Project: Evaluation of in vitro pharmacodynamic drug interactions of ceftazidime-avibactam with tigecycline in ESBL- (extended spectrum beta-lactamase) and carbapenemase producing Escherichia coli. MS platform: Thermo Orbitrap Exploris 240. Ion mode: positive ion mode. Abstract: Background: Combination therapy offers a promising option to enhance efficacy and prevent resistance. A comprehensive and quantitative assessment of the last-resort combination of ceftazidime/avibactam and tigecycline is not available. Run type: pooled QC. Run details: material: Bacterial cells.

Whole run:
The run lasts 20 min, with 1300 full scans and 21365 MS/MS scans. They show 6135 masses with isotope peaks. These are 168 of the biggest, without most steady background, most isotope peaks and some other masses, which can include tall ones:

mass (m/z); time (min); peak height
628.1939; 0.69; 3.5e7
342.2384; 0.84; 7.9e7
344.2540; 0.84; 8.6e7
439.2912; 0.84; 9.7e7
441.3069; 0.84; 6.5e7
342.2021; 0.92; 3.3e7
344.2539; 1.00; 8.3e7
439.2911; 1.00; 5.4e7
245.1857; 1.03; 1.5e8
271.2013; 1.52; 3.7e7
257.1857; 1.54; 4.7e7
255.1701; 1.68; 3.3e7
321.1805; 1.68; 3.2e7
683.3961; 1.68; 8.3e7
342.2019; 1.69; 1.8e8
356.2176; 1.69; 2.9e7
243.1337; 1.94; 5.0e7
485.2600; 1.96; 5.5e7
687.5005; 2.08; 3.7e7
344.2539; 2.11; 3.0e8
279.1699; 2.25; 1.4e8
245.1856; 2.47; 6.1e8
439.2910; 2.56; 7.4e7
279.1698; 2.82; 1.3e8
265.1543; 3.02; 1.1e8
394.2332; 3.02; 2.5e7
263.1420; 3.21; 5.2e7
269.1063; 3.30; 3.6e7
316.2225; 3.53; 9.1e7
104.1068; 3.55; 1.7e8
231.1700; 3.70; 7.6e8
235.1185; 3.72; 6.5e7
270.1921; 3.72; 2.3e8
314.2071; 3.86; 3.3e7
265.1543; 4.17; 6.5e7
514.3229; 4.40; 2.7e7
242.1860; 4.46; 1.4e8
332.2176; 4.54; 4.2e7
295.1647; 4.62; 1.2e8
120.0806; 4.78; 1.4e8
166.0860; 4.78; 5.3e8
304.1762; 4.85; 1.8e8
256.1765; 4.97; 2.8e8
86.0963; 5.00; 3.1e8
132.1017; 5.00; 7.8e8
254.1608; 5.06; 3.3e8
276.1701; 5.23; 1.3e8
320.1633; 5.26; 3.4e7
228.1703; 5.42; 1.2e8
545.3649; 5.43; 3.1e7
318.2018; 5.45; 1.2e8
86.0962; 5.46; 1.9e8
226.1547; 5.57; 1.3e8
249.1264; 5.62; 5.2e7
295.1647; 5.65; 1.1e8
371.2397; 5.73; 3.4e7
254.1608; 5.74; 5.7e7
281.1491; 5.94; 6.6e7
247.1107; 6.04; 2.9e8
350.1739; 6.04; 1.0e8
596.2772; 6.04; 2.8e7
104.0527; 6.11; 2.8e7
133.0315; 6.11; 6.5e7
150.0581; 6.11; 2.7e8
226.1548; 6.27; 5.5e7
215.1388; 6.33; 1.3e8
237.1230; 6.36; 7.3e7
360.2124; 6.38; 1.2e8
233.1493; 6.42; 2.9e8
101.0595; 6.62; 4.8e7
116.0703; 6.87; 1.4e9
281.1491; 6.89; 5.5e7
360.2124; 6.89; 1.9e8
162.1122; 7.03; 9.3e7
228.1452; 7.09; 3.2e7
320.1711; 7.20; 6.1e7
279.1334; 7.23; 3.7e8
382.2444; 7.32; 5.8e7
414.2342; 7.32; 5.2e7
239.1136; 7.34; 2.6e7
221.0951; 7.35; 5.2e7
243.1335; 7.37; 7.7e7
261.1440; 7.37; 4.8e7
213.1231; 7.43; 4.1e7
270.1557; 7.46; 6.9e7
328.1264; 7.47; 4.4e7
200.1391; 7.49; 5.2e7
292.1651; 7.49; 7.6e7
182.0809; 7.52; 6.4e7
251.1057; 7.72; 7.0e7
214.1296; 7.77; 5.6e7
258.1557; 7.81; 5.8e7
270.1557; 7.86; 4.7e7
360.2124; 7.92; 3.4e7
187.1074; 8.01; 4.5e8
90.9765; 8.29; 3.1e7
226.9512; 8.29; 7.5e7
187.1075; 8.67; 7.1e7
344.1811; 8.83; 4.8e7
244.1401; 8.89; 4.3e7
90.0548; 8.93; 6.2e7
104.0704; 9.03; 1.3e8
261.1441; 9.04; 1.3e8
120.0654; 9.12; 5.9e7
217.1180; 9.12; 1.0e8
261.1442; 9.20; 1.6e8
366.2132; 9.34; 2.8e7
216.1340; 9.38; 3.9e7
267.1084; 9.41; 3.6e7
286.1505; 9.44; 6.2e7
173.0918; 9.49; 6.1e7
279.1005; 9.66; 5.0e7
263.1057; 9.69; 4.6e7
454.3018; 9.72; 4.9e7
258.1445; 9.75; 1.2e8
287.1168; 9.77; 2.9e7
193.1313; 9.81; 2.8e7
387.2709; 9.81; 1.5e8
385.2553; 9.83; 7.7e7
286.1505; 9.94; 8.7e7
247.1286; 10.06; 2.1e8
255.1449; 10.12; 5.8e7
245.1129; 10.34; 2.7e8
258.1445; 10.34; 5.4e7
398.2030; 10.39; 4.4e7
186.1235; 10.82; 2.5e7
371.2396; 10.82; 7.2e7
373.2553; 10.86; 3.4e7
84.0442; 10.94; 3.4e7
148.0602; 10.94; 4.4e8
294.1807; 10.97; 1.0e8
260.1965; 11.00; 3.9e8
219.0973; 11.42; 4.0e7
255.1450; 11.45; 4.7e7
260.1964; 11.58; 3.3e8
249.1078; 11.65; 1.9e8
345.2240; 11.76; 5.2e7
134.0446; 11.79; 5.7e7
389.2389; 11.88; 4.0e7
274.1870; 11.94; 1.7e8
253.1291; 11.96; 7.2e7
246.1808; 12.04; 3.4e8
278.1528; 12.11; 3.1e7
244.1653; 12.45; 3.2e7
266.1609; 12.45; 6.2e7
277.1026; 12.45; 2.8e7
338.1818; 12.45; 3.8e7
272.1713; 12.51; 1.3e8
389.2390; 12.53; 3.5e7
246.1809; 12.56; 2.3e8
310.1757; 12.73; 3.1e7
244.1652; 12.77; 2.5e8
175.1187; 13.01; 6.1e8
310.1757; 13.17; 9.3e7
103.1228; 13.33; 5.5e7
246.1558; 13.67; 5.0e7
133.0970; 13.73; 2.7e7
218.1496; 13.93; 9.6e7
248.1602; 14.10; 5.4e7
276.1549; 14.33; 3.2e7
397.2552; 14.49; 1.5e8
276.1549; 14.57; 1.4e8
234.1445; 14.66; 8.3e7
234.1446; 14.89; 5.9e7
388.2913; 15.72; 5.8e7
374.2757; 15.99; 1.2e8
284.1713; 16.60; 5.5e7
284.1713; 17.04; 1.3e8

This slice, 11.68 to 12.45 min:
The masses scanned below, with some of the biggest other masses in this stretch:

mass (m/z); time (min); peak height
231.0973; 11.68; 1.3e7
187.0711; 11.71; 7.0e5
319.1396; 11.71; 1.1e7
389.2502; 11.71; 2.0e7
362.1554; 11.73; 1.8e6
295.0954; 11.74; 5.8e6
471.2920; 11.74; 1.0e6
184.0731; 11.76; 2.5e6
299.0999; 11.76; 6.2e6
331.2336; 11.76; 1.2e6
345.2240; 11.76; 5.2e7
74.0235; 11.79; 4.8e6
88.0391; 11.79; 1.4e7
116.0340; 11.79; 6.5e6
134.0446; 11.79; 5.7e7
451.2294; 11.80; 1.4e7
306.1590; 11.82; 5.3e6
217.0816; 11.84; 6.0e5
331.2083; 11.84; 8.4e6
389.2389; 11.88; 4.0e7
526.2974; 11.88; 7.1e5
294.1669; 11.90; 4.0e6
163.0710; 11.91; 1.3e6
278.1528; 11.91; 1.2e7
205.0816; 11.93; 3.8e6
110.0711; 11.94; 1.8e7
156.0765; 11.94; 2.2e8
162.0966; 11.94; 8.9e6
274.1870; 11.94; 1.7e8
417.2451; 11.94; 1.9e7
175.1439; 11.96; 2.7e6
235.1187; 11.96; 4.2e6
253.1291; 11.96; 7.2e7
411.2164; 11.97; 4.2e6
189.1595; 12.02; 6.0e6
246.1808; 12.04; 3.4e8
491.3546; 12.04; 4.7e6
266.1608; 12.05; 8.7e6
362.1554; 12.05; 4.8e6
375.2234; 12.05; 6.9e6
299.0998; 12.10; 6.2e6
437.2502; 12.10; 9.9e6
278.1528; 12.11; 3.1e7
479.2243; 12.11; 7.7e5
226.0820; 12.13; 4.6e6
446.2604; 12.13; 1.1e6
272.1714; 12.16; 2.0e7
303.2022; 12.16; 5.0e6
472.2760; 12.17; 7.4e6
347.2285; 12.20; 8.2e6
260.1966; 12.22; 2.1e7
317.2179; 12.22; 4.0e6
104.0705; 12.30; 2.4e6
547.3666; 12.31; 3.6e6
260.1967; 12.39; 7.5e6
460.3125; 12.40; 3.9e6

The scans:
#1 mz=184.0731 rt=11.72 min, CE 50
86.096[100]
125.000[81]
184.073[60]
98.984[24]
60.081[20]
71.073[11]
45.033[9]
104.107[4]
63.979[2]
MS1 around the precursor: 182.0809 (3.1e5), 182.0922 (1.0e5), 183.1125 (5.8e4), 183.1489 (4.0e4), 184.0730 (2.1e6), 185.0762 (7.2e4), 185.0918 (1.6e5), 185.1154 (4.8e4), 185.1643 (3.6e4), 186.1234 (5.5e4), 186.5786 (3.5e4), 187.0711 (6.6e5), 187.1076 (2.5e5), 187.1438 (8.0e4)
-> Composition C5H15NO4P+; not identified further. Estimated probability 1.00.
Assigned peaks:
- 45.033: C2H5O+
- 60.081: C3H10N+
- 86.096: C5H12N+ (loss of H3PO4)
- 98.984: H4O4P+ (loss of C5H11N)
- 104.107: C5H14NO+ (loss of HPO3)
- 125.000: C2H6O4P+ (loss of C3H9N)
- 184.073: precursor

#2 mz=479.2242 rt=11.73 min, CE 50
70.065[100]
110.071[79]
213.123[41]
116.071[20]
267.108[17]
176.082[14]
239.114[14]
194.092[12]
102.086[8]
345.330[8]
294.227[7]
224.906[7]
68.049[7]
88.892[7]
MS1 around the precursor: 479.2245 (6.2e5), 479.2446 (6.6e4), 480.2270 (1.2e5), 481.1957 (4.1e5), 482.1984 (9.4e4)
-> Ion C21H31N6O7+, likely [M+H]+ of C21H30N6O7; structure open. Estimated probability 0.98.
Assigned peaks:
- 68.049: C4H6N+
- 70.065: C4H8N+
- 110.071: C5H8N3+
- 116.071: C5H10NO2+
- 176.082: C9H10N3O+
- 194.092: C9H12N3O2+
- 213.123: C10H17N2O3+
- 239.114: C10H15N4O3+
- 267.108: C11H15N4O4+

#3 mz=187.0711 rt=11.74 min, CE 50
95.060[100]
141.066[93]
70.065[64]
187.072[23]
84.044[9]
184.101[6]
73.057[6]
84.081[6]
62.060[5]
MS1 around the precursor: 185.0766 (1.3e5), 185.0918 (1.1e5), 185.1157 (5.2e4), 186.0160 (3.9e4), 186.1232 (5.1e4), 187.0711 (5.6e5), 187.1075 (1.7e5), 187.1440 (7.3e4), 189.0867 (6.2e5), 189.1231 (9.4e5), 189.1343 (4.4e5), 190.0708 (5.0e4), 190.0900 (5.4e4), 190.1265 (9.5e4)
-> Ion C7H11N2O4+, likely [M+H]+ of C7H10N2O4; structure open. Estimated probability 0.89. Class: Carboxylic acids and derivatives.
Structure candidates for C7H10N2O4 [M+H]+, most likely first:
- CC1=NC(C(=O)O)CC(C(=O)O)N1 (in silico) 12%
- O=C(O)C1=NCCCC(C(=O)O)N1 (in silico) 7%
- none of these 81%
Assigned peaks:
- 62.060: C2H8NO+
- 70.065: C4H8N+
- 84.044: C4H6NO+
- 84.081: C5H10N+
- 95.060: C5H7N2+ (loss of C2H4O4)
- 141.066: C6H9N2O2+ (loss of CH2O2)
- 187.072: precursor

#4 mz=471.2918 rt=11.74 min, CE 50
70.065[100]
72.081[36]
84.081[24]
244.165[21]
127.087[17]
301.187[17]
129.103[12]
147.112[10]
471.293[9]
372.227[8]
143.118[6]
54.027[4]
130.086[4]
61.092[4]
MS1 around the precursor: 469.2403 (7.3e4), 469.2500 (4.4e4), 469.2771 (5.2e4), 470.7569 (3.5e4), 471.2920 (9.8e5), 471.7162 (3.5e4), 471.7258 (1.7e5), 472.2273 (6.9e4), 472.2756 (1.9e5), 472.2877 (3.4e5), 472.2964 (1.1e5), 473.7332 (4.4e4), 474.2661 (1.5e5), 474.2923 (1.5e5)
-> Ion C21H39N6O6+, likely [M+H]+ of C21H38N6O6; structure open. Estimated probability 0.99. Class: Polypeptides.
Structure candidates for C21H38N6O6 [M+H]+, most likely first:
- CC(NC(=O)C(N)C(C)C)C(=O)NCC(=O)N1CCCC1C(=O)NC(CCCCN)C(=O)O (in silico) 20%
- none of these 80%
Assigned peaks:
- 70.065: C4H8N+
- 72.081: C4H10N+
- 84.081: C5H10N+
- 127.087: C6H11N2O+
- 129.103: C6H13N2O+
- 130.086: C6H12NO2+
- 143.118: C7H15N2O+
- 147.112: C6H15N2O2+
- 244.165: C11H22N3O3+
- 301.187: C13H25N4O4+
- 471.293: precursor

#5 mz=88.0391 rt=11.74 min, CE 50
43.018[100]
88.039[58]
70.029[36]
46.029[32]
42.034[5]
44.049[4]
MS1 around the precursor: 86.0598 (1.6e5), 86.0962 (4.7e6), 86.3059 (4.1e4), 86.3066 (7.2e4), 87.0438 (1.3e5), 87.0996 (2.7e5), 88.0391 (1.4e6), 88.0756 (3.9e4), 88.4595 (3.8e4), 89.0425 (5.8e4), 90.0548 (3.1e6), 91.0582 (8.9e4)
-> Composition C3H6NO2+; not identified further. May be an in-source fragment. Estimated probability 0.99.
Assigned peaks:
- 42.034: C2H4N+ (loss of CH2O2)
- 43.018: C2H3O+ (loss of CH3NO)
- 44.049: C2H6N+ (loss of CO2)
- 46.029: CH4NO+ (loss of C2H2O)
- 70.029: C3H4NO+ (loss of H2O)
- 88.039: precursor

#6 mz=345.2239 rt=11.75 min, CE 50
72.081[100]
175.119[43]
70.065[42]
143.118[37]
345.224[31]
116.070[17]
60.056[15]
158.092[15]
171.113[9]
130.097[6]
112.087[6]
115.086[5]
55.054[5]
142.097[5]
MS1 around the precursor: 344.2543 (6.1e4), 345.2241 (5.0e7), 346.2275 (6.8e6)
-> Ion C14H29N6O4+, likely [M+H]+ of C14H28N6O4; structure open. Estimated probability 1.00. Class: Polypeptides.
Structure candidates for C14H28N6O4 [M+H]+, most likely first:
- alanylvalylarginine, CC(N)C(=O)NC(C(=O)NC(CCCN=C(N)N)C(=O)O)C(C)C 38%
- none of these 62%
Assigned peaks:
- 55.054: C4H7+
- 70.065: C4H8N+
- 72.081: C4H10N+
- 112.087: C5H10N3+
- 115.086: C5H11N2O+
- 116.070: C5H10NO2+
- 130.097: C5H12N3O+
- 142.097: C6H12N3O+
- 143.118: C7H15N2O+
- 158.092: C6H12N3O2+
- 171.113: C8H15N2O2+
- 175.119: C6H15N4O2+
- 345.224: precursor

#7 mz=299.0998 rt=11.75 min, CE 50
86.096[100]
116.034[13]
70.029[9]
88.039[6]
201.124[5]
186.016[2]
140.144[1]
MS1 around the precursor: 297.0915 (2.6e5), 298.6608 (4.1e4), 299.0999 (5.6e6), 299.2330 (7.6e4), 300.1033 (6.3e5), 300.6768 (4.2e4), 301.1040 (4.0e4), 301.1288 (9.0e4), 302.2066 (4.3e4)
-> Ion C9H20N2O7P+, likely [M+H]+ of C9H19N2O7P; structure open. Estimated probability 0.99. Class: Carboxylic acids and derivatives.
Structure candidates for C9H19N2O7P [M+H]+, most likely first:
- CCC(C)C(N)C(=O)NC(COP(=O)(O)O)C(=O)O (in silico) 19%
- CC(C)CC(N)C(=O)NC(COP(=O)(O)O)C(=O)O (in silico) 4%
- none of these 77%
Assigned peaks:
- 70.029: C3H4NO+
- 86.096: C5H12N+
- 88.039: C3H6NO2+
- 116.034: C4H6NO3+
- 201.124: C9H17N2O3+ (loss of H3PO4)

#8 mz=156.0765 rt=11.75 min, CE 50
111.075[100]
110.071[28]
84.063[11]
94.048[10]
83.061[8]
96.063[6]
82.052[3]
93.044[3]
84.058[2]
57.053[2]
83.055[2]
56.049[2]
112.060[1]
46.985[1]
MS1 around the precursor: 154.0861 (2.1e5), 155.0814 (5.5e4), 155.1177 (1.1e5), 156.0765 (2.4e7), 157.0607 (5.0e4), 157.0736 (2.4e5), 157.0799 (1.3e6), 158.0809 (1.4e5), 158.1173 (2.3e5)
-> Composition C6H10N3O2+; not identified further. Much of the strong signal is not assigned to this ion.

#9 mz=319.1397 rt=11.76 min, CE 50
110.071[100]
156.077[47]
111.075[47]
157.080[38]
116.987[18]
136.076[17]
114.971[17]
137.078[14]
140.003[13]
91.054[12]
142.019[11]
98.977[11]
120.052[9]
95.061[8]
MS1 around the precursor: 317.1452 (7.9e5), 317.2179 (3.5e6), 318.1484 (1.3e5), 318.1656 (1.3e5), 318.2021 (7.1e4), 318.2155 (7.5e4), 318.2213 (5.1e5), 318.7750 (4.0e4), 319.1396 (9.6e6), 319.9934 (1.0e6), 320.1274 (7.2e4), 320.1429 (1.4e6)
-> Tentatively YH dipeptide, NC(Cc1ccc(O)cc1)C(=O)NC(Cc1cnc[nH]1)C(=O)O or a related isomer (C15H18N4O4, [M+H]+). Estimated probability 0.63. Class: Carboxylic acids and derivatives.
Assigned peaks:
- 91.054: C7H7+
- 95.061: C5H7N2+
- 110.071: C5H8N3+
- 136.076: C8H10NO+
- 156.077: C6H10N3O2+

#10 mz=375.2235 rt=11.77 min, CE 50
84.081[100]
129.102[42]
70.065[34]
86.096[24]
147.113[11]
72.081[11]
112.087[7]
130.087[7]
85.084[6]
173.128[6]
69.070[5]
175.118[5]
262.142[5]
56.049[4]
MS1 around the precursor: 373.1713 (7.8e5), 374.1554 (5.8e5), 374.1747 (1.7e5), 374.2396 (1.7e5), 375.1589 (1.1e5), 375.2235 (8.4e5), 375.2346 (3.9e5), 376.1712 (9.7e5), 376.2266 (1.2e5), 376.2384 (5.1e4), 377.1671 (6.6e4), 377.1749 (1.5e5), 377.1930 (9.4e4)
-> Ion C16H31N4O6+, likely [M+H]+ of C16H30N4O6; structure open. Estimated probability 0.98.
Structure candidates for C16H30N4O6 [M+H]+, most likely first:
- isoleucylaspartyllysine, CCC(C)C(N)C(=O)NC(CC(=O)O)C(=O)NC(CCCCN)C(=O)O 24%
- leucylaspartyllysine, CC(C)CC(N)C(=O)NC(CC(=O)O)C(=O)NC(CCCCN)C(=O)O 7%
- none of these 69%
Assigned peaks:
- 56.049: C3H6N+
- 69.070: C5H9+
- 70.065: C4H8N+
- 72.081: C4H10N+
- 84.081: C5H10N+
- 86.096: C5H12N+
- 112.087: C5H10N3+
- 129.102: C6H13N2O+
- 130.087: C6H12NO2+
- 147.113: C6H15N2O2+
- 173.128: C8H17N2O2+
- 175.118: C6H15N4O2+

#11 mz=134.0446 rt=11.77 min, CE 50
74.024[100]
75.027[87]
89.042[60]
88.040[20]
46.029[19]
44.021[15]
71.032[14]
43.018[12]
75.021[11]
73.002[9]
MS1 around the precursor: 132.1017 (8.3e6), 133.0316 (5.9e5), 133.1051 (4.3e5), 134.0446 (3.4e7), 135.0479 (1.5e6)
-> [M+H]+ of C4H7NO4, probably Aspartic acid, NC(CC(=O)O)C(=O)O. Much of the strong signal is not assigned to this ion.

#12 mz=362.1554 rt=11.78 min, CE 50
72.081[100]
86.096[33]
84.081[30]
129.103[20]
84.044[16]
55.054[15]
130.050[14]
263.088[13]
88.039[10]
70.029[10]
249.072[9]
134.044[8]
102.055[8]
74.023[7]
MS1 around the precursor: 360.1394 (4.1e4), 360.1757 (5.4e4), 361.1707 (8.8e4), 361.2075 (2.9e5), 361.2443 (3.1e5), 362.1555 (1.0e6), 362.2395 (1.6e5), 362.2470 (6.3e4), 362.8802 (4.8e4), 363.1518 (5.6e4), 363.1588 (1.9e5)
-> Tentatively Val-Asp-Glu, CC(C)C(N)C(=O)NC(CC(=O)O)C(=O)NC(CCC(=O)O)C(=O)O or a related isomer (C14H23N3O8, [M+H]+). Estimated probability 0.61. Class: Polypeptides.
Assigned peaks:
- 55.054: C4H7+
- 70.029: C3H4NO+
- 72.081: C4H10N+
- 74.023: C2H4NO2+
- 84.044: C4H6NO+
- 84.081: C5H10N+
- 86.096: C5H12N+
- 88.039: C3H6NO2+
- 102.055: C4H8NO2+
- 129.103: C6H13N2O+
- 130.050: C5H8NO3+
- 134.044: C4H8NO4+
- 249.072: C8H13N2O7+

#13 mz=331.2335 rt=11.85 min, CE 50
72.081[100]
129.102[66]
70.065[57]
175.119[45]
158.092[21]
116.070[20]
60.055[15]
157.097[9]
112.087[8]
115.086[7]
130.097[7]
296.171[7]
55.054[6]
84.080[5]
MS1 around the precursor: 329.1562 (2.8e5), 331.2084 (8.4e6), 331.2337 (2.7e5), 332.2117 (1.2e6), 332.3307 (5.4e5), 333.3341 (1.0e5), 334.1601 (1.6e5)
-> Ion C15H31N4O4+, likely [M+H]+ of C15H30N4O4; structure open. Estimated probability 0.99.
Assigned peaks:
- 55.054: C4H7+
- 70.065: C4H8N+
- 72.081: C4H10N+
- 84.080: C5H10N+
- 112.087: C5H10N3+
- 115.086: C5H11N2O+
- 116.070: C5H10NO2+
- 129.102: C6H13N2O+
- 130.097: C5H12N3O+
- 157.097: C7H13N2O2+
- 158.092: C6H12N3O2+
- 175.119: C6H15N4O2+

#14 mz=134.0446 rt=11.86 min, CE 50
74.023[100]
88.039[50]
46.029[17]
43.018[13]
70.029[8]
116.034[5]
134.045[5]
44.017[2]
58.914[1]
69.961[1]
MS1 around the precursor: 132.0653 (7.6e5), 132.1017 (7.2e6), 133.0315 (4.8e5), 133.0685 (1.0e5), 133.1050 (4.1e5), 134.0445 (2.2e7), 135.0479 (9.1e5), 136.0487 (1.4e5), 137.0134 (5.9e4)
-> C4H7NO4, seen as [M+H]+. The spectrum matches Aspartic acid, NC(CC(=O)O)C(=O)O (MSI level 2). Compound class: Organic acids and derivatives > Carboxylic acids and derivatives.
Assigned peaks:
- 43.018: C2H3O+ (loss of C2H5NO3)
- 46.029: CH4NO+ (loss of C3H4O3)
- 70.029: C3H4NO+ (loss of CH2O2 + H2O)
- 74.023: C2H4NO2+ (loss of C2H4O2)
- 88.039: C3H6NO2+ (loss of CH2O2)
- 116.034: C4H6NO3+ (loss of H2O)
- 134.045: precursor

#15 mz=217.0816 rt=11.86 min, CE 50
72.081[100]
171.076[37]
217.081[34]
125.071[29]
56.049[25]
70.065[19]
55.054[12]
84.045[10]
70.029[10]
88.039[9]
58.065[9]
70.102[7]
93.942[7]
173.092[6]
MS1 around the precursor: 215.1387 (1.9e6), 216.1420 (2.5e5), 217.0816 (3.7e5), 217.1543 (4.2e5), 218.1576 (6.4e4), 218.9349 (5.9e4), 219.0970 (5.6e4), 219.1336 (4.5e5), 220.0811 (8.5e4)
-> Composition C8H13N2O5+; not identified further. Estimated probability 0.99. Class: Carboxylic acids and derivatives. May be an in-source fragment.
Assigned peaks:
- 55.054: C4H7+
- 56.049: C3H6N+
- 58.065: C3H8N+
- 70.029: C3H4NO+
- 70.065: C4H8N+
- 72.081: C4H10N+
- 84.045: C4H6NO+
- 88.039: C3H6NO2+
- 125.071: C6H9N2O+ (loss of C2H4O4)
- 171.076: C7H11N2O3+ (loss of CH2O2)
- 173.092: C7H13N2O3+ (loss of CO2)
- 217.081: precursor

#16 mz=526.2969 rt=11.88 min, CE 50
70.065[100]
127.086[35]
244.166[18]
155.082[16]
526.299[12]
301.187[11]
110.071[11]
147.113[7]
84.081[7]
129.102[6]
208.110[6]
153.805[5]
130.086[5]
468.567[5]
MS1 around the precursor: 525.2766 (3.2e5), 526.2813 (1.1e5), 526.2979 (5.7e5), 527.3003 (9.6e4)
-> Ion C23H40N7O7+, likely [M+H]+ of C23H39N7O7; structure open. Estimated probability 0.99. Class: Polypeptides.
Structure candidates for C23H39N7O7 [M+H]+, most likely first:
- CC(NC(=O)C1CCCN1C(=O)CN)C(=O)NCC(=O)N1CCCC1C(=O)NC(CCCCN)C(=O)O (in silico) 12%
- none of these 88%
Assigned peaks:
- 70.065: C4H8N+
- 84.081: C5H10N+
- 110.071: C5H8N3+
- 127.086: C6H11N2O+
- 129.102: C6H13N2O+
- 130.086: C6H12NO2+
- 147.113: C6H15N2O2+
- 155.082: C7H11N2O2+
- 244.166: C11H22N3O3+
- 301.187: C13H25N4O4+
- 526.299: precursor

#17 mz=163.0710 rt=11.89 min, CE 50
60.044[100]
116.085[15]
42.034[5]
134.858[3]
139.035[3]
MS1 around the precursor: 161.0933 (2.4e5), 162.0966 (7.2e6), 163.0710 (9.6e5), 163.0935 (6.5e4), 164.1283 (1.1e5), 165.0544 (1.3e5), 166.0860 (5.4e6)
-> Ion C5H11N2O4+, likely [M+H]+ of C5H10N2O4; structure open. Estimated probability 0.99. Class: Carboxylic acids and derivatives.
Structure candidates for C5H10N2O4 [M+H]+, most likely first:
- Serylglycine, NC(CO)C(=O)NCC(=O)O 34%
- Glycyl-serine, NCC(=O)NC(CO)C(=O)O 3%
- none of these 63%
Assigned peaks:
- 42.034: C2H4N+
- 60.044: C2H6NO+

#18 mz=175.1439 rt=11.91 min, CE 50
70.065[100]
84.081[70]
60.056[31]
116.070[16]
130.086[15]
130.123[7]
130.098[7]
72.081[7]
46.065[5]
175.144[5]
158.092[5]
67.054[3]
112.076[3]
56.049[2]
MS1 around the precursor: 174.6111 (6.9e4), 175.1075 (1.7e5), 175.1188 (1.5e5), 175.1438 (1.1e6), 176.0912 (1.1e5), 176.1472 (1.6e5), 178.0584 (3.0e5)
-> Composition C8H19N2O2+; not identified further. Estimated probability 1.00. Class: Carboxylic acids and derivatives.
Assigned peaks:
- 46.065: C2H8N+
- 70.065: C4H8N+
- 72.081: C4H10N+
- 84.081: C5H10N+ (loss of C3H9NO2)
- 116.070: C5H10NO2+ (loss of C3H9N)
- 130.086: C6H12NO2+ (loss of C2H7N)
- 130.123: C7H16NO+ (loss of CH3NO)
- 175.144: precursor

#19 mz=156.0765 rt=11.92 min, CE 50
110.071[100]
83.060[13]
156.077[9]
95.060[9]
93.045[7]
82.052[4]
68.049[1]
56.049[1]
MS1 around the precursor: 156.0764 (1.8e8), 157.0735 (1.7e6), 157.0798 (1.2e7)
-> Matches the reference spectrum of histidine. Formula C6H9N3O2, ion [M+H]+, structure NC(Cc1cnc[nH]1)C(=O)O. Compound class: Carboxylic acids and derivatives.
Assigned peaks:
- 56.049: C3H6N+
- 68.049: C4H6N+ (loss of C2H4N2O2)
- 83.060: C4H7N2+ from *Cc1cnc[nH]1
- 93.045: C5H5N2+ (loss of CH5NO2)
- 95.060: C5H7N2+ (loss of CH3NO2)
- 110.071: C5H8N3+ histidine immonium
- 156.077: precursor

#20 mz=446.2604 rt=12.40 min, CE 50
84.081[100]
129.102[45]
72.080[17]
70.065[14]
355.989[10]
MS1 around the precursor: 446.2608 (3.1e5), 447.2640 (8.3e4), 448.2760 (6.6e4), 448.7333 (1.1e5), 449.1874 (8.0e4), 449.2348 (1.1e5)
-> Ion C19H36N5O7+, likely [M+H]+ of C19H35N5O7; structure open. A better scan would help confirm this. Estimated probability 0.90.
Assigned peaks:
- 70.065: C4H8N+
- 72.080: C4H10N+
- 84.081: C5H10N+
- 129.102: C6H13N2O+

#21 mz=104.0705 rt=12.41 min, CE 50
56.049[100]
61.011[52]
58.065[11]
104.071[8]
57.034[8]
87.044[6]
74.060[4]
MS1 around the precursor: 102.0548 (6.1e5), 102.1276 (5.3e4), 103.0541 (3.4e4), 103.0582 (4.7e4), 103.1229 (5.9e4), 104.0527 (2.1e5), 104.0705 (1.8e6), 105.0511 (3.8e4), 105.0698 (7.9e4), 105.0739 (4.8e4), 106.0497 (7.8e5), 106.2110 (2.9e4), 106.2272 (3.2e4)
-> Ion C4H10NO2+, likely [M+H]+ of C4H9NO2; structure open. Estimated probability 0.86.
Structure candidates for C4H9NO2 [M+H]+, most likely first:
- (3-aminooxetan-3-yl)methanol, NC1(CO)COC1 11%
- none of these 89%
Assigned peaks:
- 56.049: C3H6N+ (loss of CH4O2)
- 57.034: C3H5O+ (loss of CH5NO)
- 58.065: C3H8N+ (loss of CH2O2)
- 74.060: C3H8NO+ (loss of CH2O)
- 87.044: C4H7O2+ (loss of NH3)
- 104.071: precursor

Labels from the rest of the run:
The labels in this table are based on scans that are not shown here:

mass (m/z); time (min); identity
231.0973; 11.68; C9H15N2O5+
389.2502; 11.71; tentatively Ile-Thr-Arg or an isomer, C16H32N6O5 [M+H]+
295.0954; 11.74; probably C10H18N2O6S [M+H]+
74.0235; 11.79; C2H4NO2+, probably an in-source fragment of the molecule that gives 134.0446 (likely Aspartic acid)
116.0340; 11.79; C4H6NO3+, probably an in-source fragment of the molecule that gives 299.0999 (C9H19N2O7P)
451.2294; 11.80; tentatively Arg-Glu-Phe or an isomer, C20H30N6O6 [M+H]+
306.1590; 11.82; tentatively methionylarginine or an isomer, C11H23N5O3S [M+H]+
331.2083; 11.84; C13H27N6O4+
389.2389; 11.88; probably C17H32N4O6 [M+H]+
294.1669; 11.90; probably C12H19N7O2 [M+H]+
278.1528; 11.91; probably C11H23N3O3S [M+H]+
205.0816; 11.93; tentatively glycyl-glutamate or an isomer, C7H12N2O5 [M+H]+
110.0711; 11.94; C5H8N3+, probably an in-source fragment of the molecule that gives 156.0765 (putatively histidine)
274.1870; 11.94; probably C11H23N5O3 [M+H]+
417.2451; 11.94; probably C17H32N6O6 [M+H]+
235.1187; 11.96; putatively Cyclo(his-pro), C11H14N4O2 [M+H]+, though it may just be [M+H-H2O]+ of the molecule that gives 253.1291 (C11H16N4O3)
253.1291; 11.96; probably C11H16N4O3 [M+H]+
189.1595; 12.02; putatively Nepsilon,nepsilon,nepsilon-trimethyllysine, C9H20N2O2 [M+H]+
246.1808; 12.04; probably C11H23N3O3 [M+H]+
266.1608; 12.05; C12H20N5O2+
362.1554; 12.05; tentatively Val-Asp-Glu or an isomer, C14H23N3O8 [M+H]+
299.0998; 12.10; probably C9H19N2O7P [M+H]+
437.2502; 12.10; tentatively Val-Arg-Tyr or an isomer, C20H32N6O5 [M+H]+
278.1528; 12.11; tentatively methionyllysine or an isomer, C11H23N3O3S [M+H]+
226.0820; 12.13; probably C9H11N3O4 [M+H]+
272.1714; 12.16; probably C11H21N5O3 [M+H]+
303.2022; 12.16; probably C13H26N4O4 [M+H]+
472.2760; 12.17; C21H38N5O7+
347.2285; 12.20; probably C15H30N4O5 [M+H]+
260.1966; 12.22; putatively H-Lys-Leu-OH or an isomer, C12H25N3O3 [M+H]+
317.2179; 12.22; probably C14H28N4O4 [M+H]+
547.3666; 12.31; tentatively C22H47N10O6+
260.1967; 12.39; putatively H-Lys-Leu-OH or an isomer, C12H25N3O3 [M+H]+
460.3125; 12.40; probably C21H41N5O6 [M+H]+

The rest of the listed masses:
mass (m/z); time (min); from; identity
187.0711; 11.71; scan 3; probably C7H10N2O4 [M+H]+
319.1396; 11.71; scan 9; tentatively YH dipeptide or an isomer, C15H18N4O4 [M+H]+
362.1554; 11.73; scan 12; tentatively Val-Asp-Glu or an isomer, C14H23N3O8 [M+H]+
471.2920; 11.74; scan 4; probably C21H38N6O6 [M+H]+
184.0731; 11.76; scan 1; C5H15NO4P+
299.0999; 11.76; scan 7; probably C9H19N2O7P [M+H]+
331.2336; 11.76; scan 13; probably C15H30N4O4 [M+H]+
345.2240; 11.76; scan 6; probably C14H28N6O4 [M+H]+
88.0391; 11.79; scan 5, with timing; C3H6NO2+, probably an in-source fragment of the molecule that gives 134.0446 (likely Aspartic acid)
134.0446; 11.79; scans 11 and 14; likely Aspartic acid, C4H7NO4 [M+H]+ (the spectrum may be mixed)
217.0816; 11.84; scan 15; C8H13N2O5+
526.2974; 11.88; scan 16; probably C23H39N7O7 [M+H]+
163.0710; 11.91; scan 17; probably C5H10N2O4 [M+H]+
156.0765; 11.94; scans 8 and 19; putatively histidine, C6H9N3O2 [M+H]+
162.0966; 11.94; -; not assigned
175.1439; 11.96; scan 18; C8H19N2O2+
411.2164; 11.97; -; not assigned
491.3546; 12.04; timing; probably [2M+H]+ of the molecule that gives 246.1808 (C11H23N3O3)
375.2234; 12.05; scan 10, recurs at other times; probably C16H30N4O6 [M+H]+ (perhaps background, or a peak's tail)
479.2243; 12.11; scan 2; probably C21H30N6O7 [M+H]+
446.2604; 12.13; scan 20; probably C19H35N5O7 [M+H]+
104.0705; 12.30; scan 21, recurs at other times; probably C4H9NO2 [M+H]+ (perhaps background, or a peak's tail)

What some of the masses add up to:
- At 11.76 min, 2 masses probably come from one molecule, C9H19N2O7P: 299.0999 [M+H]+ and 116.0340 fragment.
- At 11.79 min, 3 masses probably come from one molecule, likely Aspartic acid (C4H7NO4): 134.0446 [M+H]+, 74.0235 fragment and 88.0391 fragment.
- At 11.94 min, 2 masses probably come from one molecule, putatively histidine (C6H9N3O2): 156.0765 [M+H]+ and 110.0711 fragment.
- At 12.04 min, 2 masses probably come from one molecule, C11H23N3O3: 246.1808 [M+H]+ and 491.3546 [2M+H]+.